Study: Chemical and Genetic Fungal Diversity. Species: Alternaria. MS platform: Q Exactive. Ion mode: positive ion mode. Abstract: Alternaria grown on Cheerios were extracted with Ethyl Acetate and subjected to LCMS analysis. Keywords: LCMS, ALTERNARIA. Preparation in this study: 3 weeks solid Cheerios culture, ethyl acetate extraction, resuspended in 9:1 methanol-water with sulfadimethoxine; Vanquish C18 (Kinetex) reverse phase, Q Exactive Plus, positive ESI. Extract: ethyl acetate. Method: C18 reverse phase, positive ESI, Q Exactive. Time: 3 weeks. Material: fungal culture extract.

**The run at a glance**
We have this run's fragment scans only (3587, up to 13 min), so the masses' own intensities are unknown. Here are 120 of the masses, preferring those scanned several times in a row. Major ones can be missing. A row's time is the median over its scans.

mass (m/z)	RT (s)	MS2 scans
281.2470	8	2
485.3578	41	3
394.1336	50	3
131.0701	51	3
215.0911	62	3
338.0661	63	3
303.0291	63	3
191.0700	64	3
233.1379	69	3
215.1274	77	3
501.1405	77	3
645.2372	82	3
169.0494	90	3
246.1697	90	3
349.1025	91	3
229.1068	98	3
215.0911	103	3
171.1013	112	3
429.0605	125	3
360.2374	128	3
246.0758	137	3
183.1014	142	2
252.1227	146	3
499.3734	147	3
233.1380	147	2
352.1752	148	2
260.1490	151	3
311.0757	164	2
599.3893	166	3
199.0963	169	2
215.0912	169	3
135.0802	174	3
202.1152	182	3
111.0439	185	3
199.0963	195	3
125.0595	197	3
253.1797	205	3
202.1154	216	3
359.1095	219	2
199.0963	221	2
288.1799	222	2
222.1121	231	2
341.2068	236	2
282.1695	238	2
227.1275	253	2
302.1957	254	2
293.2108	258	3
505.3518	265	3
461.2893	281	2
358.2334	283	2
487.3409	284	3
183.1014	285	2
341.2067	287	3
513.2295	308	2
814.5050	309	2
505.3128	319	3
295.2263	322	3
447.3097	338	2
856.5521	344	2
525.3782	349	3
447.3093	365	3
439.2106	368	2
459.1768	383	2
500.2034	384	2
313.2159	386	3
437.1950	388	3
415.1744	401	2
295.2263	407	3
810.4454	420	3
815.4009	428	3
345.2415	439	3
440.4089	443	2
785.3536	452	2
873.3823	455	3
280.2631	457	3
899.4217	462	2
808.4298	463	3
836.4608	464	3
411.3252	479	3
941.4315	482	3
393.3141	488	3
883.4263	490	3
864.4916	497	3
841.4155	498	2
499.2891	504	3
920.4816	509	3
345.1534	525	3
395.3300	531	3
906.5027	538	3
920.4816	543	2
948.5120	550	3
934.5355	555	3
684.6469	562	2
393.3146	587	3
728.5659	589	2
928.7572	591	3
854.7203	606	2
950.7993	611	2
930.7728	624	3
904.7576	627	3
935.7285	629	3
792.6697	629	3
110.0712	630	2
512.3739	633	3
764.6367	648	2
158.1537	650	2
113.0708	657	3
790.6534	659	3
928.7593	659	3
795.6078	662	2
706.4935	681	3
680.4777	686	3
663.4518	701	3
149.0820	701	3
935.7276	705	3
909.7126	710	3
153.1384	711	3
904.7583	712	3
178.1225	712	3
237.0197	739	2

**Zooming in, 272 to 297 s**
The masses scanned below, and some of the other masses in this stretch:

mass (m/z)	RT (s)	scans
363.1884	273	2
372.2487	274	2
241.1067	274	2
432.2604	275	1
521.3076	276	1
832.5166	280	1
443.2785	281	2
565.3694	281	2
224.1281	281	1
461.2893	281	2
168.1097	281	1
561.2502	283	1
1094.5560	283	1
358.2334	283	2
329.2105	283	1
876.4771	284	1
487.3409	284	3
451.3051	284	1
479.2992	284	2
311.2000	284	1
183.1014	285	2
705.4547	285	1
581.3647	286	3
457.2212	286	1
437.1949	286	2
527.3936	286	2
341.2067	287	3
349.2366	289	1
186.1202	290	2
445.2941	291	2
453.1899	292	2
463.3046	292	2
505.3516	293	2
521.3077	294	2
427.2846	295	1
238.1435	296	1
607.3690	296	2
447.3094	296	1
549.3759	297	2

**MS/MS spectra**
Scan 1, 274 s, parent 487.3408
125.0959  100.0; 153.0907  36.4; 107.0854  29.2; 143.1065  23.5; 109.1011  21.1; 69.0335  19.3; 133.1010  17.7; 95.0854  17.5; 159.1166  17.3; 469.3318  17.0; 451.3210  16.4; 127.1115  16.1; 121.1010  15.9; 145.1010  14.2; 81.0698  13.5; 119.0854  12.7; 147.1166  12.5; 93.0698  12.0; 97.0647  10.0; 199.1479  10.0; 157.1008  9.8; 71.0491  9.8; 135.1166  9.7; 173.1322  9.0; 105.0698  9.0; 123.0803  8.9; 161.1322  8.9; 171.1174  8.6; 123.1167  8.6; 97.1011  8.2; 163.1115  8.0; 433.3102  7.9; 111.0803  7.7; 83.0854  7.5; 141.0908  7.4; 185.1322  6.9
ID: Ion formula C30H47O5+; adduct and structure open. Estimated probability 1.00.
Annotated peaks:
69.0335 C4H5O+
71.0491 C4H7O+
81.0698 C6H9+
83.0854 C6H11+
93.0698 C7H9+
95.0854 C7H11+
97.0647 C6H9O+
97.1011 C7H13+
105.0698 C8H9+
107.0854 C8H11+
109.1011 C8H13+
111.0803 C7H11O+
119.0854 C9H11+
123.0803 C8H11O+
123.1167 C9H15+
125.0959 C8H13O+
127.1115 C8H15O+
133.1010 C10H13+
135.1166 C10H15+
141.0908 C8H13O2+
143.1065 C8H15O2+
145.1010 C11H13+
147.1166 C11H15+
153.0907 C9H13O2+
157.1008 C12H13+
159.1166 C12H15+
161.1322 C12H17+
163.1115 C11H15O+
171.1174 C13H15+
173.1322 C13H17+
185.1322 C14H17+
199.1479 C15H19+
433.3102 C30H41O2+ loss of 3 H2O
451.3210 C30H43O3+ loss of 2 H2O
469.3318 C30H45O4+ loss of H2O

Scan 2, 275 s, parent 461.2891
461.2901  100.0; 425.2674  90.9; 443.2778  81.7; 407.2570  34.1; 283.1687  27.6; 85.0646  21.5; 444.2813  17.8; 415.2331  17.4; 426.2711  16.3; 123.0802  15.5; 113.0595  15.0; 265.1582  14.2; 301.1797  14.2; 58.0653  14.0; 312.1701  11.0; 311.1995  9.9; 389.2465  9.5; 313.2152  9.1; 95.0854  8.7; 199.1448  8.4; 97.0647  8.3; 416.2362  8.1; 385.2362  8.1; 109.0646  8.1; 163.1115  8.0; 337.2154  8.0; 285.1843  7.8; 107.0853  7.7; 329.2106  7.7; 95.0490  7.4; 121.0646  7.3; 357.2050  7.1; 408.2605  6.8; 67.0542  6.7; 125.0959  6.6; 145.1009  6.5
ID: Likely formula C27H40O6 ([M+H]+, ion C27H41O6+). Estimated probability 0.75.
Annotated peaks:
67.0542 C5H7+
85.0646 C5H9O+
95.0490 C6H7O+
95.0854 C7H11+
97.0647 C6H9O+
107.0853 C8H11+
109.0646 C7H9O+
113.0595 C6H9O2+
121.0646 C8H9O+
123.0802 C8H11O+
125.0959 C8H13O+
145.1009 C11H13+
163.1115 C11H15O+
283.1687 C19H23O2+
285.1843 C19H25O2+
301.1797 C19H25O3+
311.1995 C21H27O2+
313.2152 C21H29O2+
329.2106 C21H29O3+
357.2050 C22H29O4+
385.2362 C24H33O4+ loss of C3H8O2
389.2465 C27H33O2+
407.2570 C27H35O3+ loss of 3 H2O
425.2674 C27H37O4+ loss of 2 H2O
443.2778 C27H39O5+ loss of H2O
461.2901 C27H41O6+ precursor

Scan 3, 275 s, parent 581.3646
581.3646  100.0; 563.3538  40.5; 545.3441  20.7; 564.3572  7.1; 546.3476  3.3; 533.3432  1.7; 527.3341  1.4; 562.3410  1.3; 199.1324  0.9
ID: Likely formula C30H54O9 ([M+Na]+, ion C30H54NaO9+). Estimated probability 0.93.
Annotated peaks:
533.3432 C29H50NaO7+ loss of CH4O2
563.3538 C30H52NaO8+ loss of H2O
581.3646 C30H54NaO9+ precursor

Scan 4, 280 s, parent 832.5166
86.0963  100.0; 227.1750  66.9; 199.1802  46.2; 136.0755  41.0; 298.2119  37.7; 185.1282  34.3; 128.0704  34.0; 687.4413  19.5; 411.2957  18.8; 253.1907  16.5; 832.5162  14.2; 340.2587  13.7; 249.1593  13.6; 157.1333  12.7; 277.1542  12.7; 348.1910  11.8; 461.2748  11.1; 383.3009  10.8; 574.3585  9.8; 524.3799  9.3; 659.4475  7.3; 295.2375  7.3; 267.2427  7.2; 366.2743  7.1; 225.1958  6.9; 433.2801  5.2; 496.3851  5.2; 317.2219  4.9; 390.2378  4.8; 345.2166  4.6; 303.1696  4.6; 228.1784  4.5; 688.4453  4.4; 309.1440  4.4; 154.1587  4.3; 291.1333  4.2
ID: Ion formula probably C42H70N7O10+. Estimated probability 0.56.
Annotated peaks:
86.0963 C5H12N+
128.0704 C6H10NO2+
136.0755 C8H10NO+
154.1587 C10H20N+
157.1333 C8H17N2O+
185.1282 C9H17N2O2+
199.1802 C11H23N2O+
225.1958 C13H25N2O+
227.1750 C12H23N2O2+
249.1593 C14H21N2O2+
253.1907 C14H25N2O2+
267.2427 C16H31N2O+
277.1542 C15H21N2O3+
291.1333 C15H19N2O4+
295.2375 C17H31N2O2+
298.2119 C15H28N3O3+
303.1696 C17H23N2O3+
309.1440 C15H21N2O5+
317.2219 C19H29N2O2+
340.2587 C18H34N3O3+
345.2166 C20H29N2O3+
348.1910 C18H26N3O4+
366.2743 C20H36N3O3+
383.3009 C20H39N4O3+
390.2378 C21H32N3O4+
687.4413 C36H59N6O7+
832.5162 C42H70N7O10+ precursor

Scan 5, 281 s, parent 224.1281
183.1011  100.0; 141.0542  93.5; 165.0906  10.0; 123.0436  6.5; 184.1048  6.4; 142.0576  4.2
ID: Ion formula probably C12H18NO3+. Another ion of the same compound would help confirm this. Estimated probability 0.80.
Annotated peaks:
123.0436 C7H7O2+
141.0542 C7H9O3+ loss of C5H9N
165.0906 C10H13O2+ loss of C2H5NO
183.1011 C10H15O3+ loss of C2H3N

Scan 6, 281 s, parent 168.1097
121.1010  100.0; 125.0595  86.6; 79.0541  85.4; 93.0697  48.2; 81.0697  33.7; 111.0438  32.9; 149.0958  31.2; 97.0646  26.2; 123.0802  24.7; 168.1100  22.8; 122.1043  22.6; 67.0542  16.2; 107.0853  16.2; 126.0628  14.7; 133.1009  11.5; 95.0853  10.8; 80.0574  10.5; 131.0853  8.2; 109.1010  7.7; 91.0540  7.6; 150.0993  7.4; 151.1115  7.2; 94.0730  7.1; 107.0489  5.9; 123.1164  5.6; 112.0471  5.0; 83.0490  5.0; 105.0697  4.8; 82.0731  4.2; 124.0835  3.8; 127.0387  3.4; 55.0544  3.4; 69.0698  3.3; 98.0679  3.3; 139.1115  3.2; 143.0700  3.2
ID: Likely formula C10H14O2 ([M+H]+, ion C10H15O2+). What was isolated is the M+1 isotope of that ion. Estimated probability 0.73.

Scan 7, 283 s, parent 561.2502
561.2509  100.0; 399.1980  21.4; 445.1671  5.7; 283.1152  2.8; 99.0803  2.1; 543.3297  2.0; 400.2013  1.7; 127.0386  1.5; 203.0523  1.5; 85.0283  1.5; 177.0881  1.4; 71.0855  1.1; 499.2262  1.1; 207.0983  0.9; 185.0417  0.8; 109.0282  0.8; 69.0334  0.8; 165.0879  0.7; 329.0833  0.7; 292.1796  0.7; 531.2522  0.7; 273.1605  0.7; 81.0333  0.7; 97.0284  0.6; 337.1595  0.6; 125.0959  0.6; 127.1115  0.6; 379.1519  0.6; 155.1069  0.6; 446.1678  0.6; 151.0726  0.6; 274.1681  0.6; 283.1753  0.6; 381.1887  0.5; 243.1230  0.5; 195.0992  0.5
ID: Likely formula C24H42O13 ([M+Na]+, ion C24H42NaO13+). Estimated probability 0.98.
Annotated peaks:
71.0855 C5H11+
85.0283 C4H5O2+
99.0803 C6H11O+
127.0386 C6H7O3+
177.0881 C9H14NaO2+
203.0523 C6H12NaO6+
207.0983 C10H16NaO3+
283.1152 C12H20NaO6+
399.1980 C18H32NaO8+
445.1671 C18H30NaO11+
561.2509 C24H42NaO13+ precursor
Ranked candidates for C24H42O13 [M+Na]+:
CCC(C)CC(=O)OC1C(CO)OC(OC2(CO)OC(CO)C(O)C2O)C(OC(=O)CC(C)CC)C1O, p=0.09
CCCCCC(=O)OC(C(=O)CCCCC)C1(OC2OC(CO)C(O)C(O)C2O)OC(CO)C(O)C1O, p=0.04
not listed, p=0.87

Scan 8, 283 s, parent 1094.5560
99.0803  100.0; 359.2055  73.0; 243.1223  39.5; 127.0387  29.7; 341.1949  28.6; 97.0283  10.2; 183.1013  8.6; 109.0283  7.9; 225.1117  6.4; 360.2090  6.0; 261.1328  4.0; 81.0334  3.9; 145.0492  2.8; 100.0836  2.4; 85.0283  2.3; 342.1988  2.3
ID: Likely formula C24H42O13 ([2M+NH4]+, ion C48H88NO26+). Estimated probability 0.91. Class: Saccharolipids. Another ion of the same compound would help confirm this.
Annotated peaks:
97.0283 C5H5O2+
99.0803 C6H11O+
109.0283 C6H5O2+
127.0387 C6H7O3+
183.1013 C10H15O3+
225.1117 C12H17O4+
243.1223 C12H19O5+
341.1949 C18H29O6+
359.2055 C18H31O7+

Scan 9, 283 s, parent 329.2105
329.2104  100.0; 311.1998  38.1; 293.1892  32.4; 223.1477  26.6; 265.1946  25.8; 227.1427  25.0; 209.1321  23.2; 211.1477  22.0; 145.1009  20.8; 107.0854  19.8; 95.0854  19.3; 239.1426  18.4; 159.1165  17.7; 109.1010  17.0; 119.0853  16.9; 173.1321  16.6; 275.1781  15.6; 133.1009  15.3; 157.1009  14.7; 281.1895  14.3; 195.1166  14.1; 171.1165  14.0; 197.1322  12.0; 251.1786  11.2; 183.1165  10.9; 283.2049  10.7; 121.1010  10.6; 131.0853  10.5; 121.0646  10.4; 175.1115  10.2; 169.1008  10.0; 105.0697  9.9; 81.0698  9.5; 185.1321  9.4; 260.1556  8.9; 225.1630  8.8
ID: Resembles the [M+H-H2O]+ spectrum of 5,9-dimethyltetracyclo[11.2.1.0,.0,]hexadecane-5,14-dicarboxylic acid (CC1(C(=O)O)CCCC2(C)C3CCC4CC3(CCC12)CC4C(=O)O, m/z 317.2111); the precursor differs by +C. That gives C21H29O3+. Treat the relationship as a lead only.
Annotated peaks:
95.0854 C7H11+
107.0854 C8H11+
119.0853 C9H11+
131.0853 C10H11+
133.1009 C10H13+
145.1009 C11H13+
157.1009 C12H13+
159.1165 C12H15+
169.1008 C13H13+
171.1165 C13H15+
173.1321 C13H17+
183.1165 C14H15+
185.1321 C14H17+
195.1166 C15H15+
197.1322 C15H17+
209.1321 C16H17+
211.1477 C16H19+
223.1477 C17H19+
227.1427 C16H19O+
251.1786 C19H23+ loss of C2H6O3
265.1946 C20H25+ loss of CH2O2 + H2O
275.1781 C21H23+ loss of 3 H2O
281.1895 C20H25O+ loss of CH4O2
283.2049 C20H27O+ loss of CH2O2
293.1892 C21H25O+ loss of 2 H2O
311.1998 C21H27O2+ loss of H2O
329.2104 C21H29O3+ precursor

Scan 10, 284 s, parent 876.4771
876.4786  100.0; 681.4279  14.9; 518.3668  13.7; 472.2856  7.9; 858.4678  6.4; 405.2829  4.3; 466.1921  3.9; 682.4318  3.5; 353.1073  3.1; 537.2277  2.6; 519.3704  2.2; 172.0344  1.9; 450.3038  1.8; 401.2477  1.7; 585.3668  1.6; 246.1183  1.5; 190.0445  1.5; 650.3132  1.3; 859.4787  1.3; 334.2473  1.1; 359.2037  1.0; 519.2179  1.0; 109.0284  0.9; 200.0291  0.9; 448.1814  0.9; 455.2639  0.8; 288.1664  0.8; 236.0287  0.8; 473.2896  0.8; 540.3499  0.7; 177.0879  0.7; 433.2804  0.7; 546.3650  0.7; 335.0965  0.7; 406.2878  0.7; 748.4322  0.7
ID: Neutral losses: H2O to 858.4678. Small ions: 109.0284 C6H5O2+.

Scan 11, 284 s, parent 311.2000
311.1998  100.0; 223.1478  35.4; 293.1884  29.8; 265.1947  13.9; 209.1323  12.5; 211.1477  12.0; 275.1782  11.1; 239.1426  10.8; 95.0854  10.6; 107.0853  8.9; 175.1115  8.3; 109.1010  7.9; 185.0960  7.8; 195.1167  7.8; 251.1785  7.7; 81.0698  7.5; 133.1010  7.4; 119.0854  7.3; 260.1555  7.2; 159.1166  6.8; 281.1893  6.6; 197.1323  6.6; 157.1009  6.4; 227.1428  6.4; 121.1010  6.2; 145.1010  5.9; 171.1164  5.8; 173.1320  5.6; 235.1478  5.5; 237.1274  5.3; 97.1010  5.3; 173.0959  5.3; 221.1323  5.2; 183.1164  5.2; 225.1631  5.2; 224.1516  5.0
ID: Ion formula C21H27O2+; adduct and structure open. Estimated probability 1.00.
Annotated peaks:
81.0698 C6H9+
95.0854 C7H11+
97.1010 C7H13+
107.0853 C8H11+
109.1010 C8H13+
119.0854 C9H11+
133.1010 C10H13+
145.1010 C11H13+
157.1009 C12H13+
159.1166 C12H15+
171.1164 C13H15+
173.0959 C12H13O+
173.1320 C13H17+
175.1115 C12H15O+
183.1164 C14H15+
185.0960 C13H13O+
195.1167 C15H15+
197.1323 C15H17+
209.1323 C16H17+
211.1477 C16H19+
221.1323 C17H17+ loss of C4H10O2
223.1478 C17H19+ loss of C4H8O2
225.1631 C17H21+ loss of C4H6O2
227.1428 C16H19O+ loss of C5H8O
235.1478 C18H19+ loss of C3H8O2
237.1274 C17H17O+ loss of C4H10O
239.1426 C17H19O+ loss of C4H8O
251.1785 C19H23+ loss of C2H4O2
260.1555 C20H20+•
265.1947 C20H25+ loss of CH2O2
275.1782 C21H23+ loss of 2 H2O
281.1893 C20H25O+ loss of CH2O
311.1998 C21H27O2+ precursor

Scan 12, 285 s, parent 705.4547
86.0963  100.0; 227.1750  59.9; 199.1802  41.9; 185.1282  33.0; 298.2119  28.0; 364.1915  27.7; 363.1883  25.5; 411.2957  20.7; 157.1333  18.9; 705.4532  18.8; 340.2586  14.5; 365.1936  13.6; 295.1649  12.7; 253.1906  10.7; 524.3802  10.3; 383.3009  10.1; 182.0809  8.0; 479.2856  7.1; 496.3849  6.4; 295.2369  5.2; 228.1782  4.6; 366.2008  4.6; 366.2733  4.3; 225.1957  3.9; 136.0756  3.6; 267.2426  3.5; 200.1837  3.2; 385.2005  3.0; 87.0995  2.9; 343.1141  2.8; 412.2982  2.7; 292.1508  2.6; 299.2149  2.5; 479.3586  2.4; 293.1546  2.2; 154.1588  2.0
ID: Small ions: 157.1333 C8H17N2O+, 86.0963 C5H12N+.

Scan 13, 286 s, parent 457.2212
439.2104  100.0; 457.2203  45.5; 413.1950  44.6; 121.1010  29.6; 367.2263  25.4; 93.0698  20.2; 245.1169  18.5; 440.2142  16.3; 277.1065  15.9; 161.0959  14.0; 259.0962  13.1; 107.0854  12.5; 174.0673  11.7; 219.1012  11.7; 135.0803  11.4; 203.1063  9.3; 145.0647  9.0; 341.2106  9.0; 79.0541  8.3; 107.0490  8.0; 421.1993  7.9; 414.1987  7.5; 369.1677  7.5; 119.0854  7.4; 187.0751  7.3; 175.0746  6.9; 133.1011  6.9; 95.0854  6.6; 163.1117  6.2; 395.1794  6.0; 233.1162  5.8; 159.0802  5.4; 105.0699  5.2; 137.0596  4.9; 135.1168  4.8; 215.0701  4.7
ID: Ion formula probably C26H33O7+. Estimated probability 0.83.
Annotated peaks:
79.0541 C6H7+
93.0698 C7H9+
95.0854 C7H11+
105.0699 C8H9+
107.0490 C7H7O+
107.0854 C8H11+
119.0854 C9H11+
133.1011 C10H13+
135.0803 C9H11O+
135.1168 C10H15+
137.0596 C8H9O2+
145.0647 C10H9O+
159.0802 C11H11O+
161.0959 C11H13O+
163.1117 C11H15O+
174.0673 C11H10O2+•
175.0746 C11H11O2+
187.0751 C12H11O2+
203.1063 C13H15O2+
215.0701 C13H11O3+
219.1012 C13H15O3+
233.1162 C14H17O3+
245.1169 C15H17O3+
259.0962 C15H15O4+
277.1065 C15H17O5+
341.2106 C22H29O3+
367.2263 C24H31O3+ loss of C2H2O4
413.1950 C24H29O6+ loss of C2H4O
421.1993 C26H29O5+ loss of 2 H2O
439.2104 C26H31O6+ loss of H2O
457.2203 C26H33O7+ precursor

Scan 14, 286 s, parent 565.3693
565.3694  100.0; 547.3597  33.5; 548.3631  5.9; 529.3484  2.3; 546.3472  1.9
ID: Likely formula C30H54O8 ([M+Na]+, ion C30H54NaO8+). Estimated probability 0.86. Class: Prenol lipids.
Annotated peaks:
547.3597 C30H52NaO7+ loss of H2O
565.3694 C30H54NaO8+ precursor

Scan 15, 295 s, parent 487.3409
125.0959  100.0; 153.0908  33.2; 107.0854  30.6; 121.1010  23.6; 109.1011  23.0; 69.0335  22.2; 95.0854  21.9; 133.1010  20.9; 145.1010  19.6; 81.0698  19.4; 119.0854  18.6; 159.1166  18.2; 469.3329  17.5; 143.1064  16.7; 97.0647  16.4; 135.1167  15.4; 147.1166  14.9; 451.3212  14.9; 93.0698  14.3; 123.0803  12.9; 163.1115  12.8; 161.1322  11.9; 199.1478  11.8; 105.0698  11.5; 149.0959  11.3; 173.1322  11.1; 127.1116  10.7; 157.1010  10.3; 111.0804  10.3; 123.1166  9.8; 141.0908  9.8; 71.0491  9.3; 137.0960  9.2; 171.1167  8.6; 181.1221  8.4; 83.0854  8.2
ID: Ion formula C30H47O5+; adduct and structure open. Estimated probability 1.00. Class: Prenol lipids.
Annotated peaks:
69.0335 C4H5O+
71.0491 C4H7O+
81.0698 C6H9+
83.0854 C6H11+
93.0698 C7H9+
95.0854 C7H11+
97.0647 C6H9O+
105.0698 C8H9+
107.0854 C8H11+
109.1011 C8H13+
111.0804 C7H11O+
119.0854 C9H11+
123.0803 C8H11O+
123.1166 C9H15+
125.0959 C8H13O+
127.1116 C8H15O+
133.1010 C10H13+
135.1167 C10H15+
137.0960 C9H13O+
141.0908 C8H13O2+
143.1064 C8H15O2+
145.1010 C11H13+
147.1166 C11H15+
149.0959 C10H13O+
153.0908 C9H13O2+
157.1010 C12H13+
159.1166 C12H15+
161.1322 C12H17+
163.1115 C11H15O+
171.1167 C13H15+
173.1322 C13H17+
181.1221 C11H17O2+
199.1478 C15H19+
451.3212 C30H43O3+ loss of 2 H2O

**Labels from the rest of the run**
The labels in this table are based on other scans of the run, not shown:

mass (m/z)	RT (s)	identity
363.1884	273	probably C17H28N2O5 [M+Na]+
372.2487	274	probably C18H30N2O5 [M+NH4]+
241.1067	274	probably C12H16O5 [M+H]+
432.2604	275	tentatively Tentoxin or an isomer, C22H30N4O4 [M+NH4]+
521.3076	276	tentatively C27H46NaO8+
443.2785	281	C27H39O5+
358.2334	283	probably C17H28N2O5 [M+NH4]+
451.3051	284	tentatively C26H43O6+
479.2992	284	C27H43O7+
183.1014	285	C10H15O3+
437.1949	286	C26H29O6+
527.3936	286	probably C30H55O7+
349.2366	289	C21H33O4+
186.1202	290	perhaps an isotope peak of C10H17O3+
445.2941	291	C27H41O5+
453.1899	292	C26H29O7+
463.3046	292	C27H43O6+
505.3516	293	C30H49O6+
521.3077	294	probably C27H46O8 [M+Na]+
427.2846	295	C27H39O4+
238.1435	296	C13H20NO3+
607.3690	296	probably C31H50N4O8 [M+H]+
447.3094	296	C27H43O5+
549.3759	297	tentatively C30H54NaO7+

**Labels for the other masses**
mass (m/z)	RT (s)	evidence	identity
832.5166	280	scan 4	tentatively C42H70N7O10+
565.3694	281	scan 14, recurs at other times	probably C30H54O8 [M+Na]+ (perhaps background, or a peak's tail)
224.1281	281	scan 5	tentatively C12H18NO3+
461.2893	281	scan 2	probably C27H40O6 [M+H]+
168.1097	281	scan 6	perhaps an isotope peak of C10H15O2+
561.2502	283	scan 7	probably C24H42O13 [M+Na]+
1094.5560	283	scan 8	probably C24H42O13 [2M+NH4]+
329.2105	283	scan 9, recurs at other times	C21H29O3+ (perhaps background, or a peak's tail)
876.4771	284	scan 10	no label
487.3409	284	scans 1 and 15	C30H47O5+
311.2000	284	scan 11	C21H27O2+
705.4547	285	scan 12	no label
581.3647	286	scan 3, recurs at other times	probably C30H54O9 [M+Na]+ (perhaps background, or a peak's tail)
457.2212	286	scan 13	tentatively C26H33O7+
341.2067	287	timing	probably [M+H]+ of the molecule that gives 358.2334 (C17H28N2O5)

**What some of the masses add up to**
- At 283 s, 2 masses probably come from one molecule, C17H28N2O5: 358.2334 [M+NH4]+ and 341.2067 [M+H]+.